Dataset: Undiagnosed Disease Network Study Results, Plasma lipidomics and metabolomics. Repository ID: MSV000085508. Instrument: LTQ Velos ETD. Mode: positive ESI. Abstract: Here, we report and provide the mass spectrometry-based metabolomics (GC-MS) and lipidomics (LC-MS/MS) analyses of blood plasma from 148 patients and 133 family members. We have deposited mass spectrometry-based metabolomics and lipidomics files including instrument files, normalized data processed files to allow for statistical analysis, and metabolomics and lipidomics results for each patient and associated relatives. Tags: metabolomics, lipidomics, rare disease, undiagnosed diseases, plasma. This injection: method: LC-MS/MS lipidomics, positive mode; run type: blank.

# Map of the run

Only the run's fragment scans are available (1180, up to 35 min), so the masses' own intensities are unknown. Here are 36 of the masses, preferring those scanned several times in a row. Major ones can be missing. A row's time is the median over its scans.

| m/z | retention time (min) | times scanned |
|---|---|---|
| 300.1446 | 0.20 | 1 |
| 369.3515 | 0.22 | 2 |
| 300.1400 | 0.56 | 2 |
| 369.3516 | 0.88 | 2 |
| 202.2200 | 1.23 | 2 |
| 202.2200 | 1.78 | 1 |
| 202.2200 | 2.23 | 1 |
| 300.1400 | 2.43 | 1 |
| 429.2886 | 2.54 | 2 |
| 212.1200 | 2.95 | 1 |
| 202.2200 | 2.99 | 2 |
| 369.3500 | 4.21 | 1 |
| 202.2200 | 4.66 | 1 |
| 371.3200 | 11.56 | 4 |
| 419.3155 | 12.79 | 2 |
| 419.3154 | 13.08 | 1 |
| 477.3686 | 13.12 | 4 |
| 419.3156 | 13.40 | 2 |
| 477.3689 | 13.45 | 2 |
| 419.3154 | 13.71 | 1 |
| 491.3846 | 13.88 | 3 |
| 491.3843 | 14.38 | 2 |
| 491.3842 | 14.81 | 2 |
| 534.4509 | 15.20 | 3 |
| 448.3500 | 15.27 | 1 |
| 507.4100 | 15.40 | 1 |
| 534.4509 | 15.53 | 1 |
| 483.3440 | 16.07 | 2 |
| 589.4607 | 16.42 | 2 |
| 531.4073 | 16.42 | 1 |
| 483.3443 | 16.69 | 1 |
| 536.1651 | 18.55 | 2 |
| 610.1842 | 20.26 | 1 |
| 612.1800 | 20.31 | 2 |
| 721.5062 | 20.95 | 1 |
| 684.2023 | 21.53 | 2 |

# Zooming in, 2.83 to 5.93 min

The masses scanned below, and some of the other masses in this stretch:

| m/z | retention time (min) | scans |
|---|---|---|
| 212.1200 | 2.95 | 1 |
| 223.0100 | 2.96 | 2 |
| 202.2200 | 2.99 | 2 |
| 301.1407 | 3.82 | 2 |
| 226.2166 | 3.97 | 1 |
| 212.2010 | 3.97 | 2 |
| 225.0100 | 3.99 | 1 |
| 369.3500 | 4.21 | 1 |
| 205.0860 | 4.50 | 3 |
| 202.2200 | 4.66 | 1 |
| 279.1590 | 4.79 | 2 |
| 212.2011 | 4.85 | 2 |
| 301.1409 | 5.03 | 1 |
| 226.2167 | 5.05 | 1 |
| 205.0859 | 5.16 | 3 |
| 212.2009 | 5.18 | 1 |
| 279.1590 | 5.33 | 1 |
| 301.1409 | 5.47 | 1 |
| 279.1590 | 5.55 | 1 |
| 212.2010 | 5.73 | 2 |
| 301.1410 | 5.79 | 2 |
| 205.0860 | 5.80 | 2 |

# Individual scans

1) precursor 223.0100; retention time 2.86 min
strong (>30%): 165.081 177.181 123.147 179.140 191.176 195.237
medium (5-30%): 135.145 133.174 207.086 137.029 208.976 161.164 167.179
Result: No confident formula. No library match.

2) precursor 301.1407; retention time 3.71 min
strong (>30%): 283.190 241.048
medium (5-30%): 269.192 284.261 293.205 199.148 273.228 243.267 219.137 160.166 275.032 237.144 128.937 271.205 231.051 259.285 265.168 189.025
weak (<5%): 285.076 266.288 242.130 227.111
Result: The ion is C16H22NaO4+. Another ion of the same compound would help confirm this. Much of the strong signal is not assigned to this ion.

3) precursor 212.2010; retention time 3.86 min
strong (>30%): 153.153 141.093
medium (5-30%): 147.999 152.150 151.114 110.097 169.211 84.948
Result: Ion formula probably C13H26NO+. A better scan would help confirm this. Much of the strong signal is not assigned to this ion.

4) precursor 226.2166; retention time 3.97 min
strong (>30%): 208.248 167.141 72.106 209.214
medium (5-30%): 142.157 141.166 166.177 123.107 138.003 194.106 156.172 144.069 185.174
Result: Ion formula probably C14H28NO+. Another ion of the same compound would help confirm this. Much of the strong signal is not assigned to this ion.

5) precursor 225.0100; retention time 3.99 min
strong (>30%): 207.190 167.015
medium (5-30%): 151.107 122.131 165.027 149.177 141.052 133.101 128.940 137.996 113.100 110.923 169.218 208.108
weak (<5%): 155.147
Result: No confident formula. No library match.

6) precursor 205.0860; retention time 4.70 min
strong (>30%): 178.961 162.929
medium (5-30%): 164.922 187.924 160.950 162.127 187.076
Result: Reads as inorganic or metal-containing ion.

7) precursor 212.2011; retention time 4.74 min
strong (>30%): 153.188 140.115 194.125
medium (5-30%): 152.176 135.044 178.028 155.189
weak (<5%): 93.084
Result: Ion formula probably C13H26NO+. Much of the strong signal is not assigned to this ion.

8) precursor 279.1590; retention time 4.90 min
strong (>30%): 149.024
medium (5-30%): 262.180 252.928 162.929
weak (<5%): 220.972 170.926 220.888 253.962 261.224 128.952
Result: Likely formula C16H22O4 ([M+H]+, ion C16H23O4+). A better scan would help confirm this.
Peak assignments: 149.024: C8H5O3+

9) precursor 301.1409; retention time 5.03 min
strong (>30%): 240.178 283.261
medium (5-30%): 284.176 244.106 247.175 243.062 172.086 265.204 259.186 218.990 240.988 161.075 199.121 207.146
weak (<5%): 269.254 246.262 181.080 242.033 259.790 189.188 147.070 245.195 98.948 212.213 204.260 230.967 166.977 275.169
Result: The ion is C16H22NaO4+. Another ion of the same compound would help confirm this. Much of the strong signal is not assigned to this ion.

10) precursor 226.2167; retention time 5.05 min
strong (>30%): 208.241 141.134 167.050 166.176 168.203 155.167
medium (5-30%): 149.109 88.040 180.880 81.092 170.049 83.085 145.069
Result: Ion formula probably C14H28NO+. A better scan would help confirm this. Much of the strong signal is not assigned to this ion.

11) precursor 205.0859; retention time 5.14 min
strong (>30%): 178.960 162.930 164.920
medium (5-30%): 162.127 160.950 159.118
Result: Reads as inorganic or metal-containing ion.

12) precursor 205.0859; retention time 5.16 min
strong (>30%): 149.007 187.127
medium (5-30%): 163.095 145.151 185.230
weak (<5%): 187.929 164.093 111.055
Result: Ion formula probably C12H13O3+. A better scan would help confirm this. Much of the strong signal is not assigned to this ion.

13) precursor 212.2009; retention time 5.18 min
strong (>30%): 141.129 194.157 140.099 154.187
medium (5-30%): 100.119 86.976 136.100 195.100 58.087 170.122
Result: Ion formula probably C13H26NO+. Much of the strong signal is not assigned to this ion.

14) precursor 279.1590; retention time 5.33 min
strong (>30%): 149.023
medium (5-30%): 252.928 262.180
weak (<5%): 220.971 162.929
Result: Likely formula C16H22O4 ([M+H]+, ion C16H23O4+). A better scan would help confirm this.
Peak assignments: 149.023: C8H5O3+

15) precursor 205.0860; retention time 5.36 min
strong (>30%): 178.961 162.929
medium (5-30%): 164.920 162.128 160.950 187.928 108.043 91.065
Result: Reads as inorganic or metal-containing ion.

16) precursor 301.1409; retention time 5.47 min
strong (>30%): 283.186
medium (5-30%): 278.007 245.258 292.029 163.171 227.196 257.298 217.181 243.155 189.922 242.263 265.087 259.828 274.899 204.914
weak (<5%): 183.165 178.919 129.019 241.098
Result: Ion formula probably C16H22NaO4+. Much of the strong signal is not assigned to this ion.

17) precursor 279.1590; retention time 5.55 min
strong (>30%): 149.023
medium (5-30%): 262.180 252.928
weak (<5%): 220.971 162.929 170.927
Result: Likely formula C16H22O4 ([M+H]+, ion C16H23O4+). Class: Benzene and substituted derivatives. A better scan would help confirm this.
Peak assignments: 149.023: C8H5O3+

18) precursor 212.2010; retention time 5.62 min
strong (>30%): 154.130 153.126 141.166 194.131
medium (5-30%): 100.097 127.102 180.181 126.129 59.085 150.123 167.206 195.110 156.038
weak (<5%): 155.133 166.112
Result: Ion formula probably C13H26NO+. A better scan would help confirm this. Much of the strong signal is not assigned to this ion.

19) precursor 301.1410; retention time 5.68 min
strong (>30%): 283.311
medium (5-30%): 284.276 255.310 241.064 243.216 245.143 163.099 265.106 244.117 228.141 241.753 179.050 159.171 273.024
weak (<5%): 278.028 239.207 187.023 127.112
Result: The ion is C16H22NaO4+. Another ion of the same compound would help confirm this. Much of the strong signal is not assigned to this ion.

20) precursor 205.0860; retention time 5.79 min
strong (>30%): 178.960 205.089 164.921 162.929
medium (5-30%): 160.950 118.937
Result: Reads as inorganic or metal-containing ion.

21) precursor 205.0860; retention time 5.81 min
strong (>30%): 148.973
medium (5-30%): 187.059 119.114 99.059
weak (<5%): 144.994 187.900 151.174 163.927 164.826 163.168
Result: Ion formula probably C12H13O3+. A better scan would help confirm this. Much of the strong signal is not assigned to this ion.

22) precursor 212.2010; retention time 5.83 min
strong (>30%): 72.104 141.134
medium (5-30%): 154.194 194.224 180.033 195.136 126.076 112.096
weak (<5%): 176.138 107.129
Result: Ion formula probably C13H26NO+. Much of the strong signal is not assigned to this ion.

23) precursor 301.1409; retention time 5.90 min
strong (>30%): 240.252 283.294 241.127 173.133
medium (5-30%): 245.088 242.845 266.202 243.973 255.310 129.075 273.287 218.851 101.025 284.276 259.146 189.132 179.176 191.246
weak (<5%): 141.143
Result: The ion is C16H22NaO4+. Another ion of the same compound would help confirm this. Much of the strong signal is not assigned to this ion.

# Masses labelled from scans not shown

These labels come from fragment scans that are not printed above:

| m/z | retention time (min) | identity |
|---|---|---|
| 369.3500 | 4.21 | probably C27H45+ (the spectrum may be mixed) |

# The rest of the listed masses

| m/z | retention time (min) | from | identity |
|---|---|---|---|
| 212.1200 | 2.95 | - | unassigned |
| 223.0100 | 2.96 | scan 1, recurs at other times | unassigned (perhaps background, or a peak's tail) |
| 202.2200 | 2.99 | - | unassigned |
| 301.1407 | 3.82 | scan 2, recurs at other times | probably C16H22NaO4+ (the spectrum may be mixed) (perhaps background, or a peak's tail) |
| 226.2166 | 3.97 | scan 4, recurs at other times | tentatively C14H28NO+ (the spectrum may be mixed) (perhaps background, or a peak's tail) |
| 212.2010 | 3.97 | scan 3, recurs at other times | tentatively C13H26NO+ (the spectrum may be mixed) (perhaps background, or a peak's tail) |
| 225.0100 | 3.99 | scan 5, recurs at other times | unassigned (perhaps background, or a peak's tail) |
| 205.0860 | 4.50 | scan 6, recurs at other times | probably an inorganic or metal-containing ion (perhaps background, or a peak's tail) |
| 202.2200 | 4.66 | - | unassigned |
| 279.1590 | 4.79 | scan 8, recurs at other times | probably C16H22O4 [M+H]+ (perhaps background, or a peak's tail) |
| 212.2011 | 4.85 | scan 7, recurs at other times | tentatively C13H26NO+ (the spectrum may be mixed) (perhaps background, or a peak's tail) |
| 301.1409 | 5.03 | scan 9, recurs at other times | probably C16H22NaO4+ (the spectrum may be mixed) (perhaps background, or a peak's tail) |
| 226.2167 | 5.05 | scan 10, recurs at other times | tentatively C14H28NO+ (the spectrum may be mixed) (perhaps background, or a peak's tail) |
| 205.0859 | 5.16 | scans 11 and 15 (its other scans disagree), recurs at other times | probably an inorganic or metal-containing ion (perhaps background, or a peak's tail) |
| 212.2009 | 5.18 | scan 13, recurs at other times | tentatively C13H26NO+ (the spectrum may be mixed) (perhaps background, or a peak's tail) |
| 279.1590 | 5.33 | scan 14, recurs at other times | probably C16H22O4 [M+H]+ (perhaps background, or a peak's tail) |
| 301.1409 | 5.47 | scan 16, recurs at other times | tentatively C16H22NaO4+ (the spectrum may be mixed) (perhaps background, or a peak's tail) |
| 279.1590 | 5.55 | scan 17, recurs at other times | probably C16H22O4 [M+H]+ (perhaps background, or a peak's tail) |
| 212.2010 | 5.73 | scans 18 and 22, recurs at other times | tentatively C13H26NO+ (the spectrum may be mixed) (perhaps background, or a peak's tail) |
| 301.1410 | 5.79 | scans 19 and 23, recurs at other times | probably C16H22NaO4+ (the spectrum may be mixed) (perhaps background, or a peak's tail) |
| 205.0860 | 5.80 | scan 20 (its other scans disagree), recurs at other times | probably an inorganic or metal-containing ion (perhaps background, or a peak's tail) |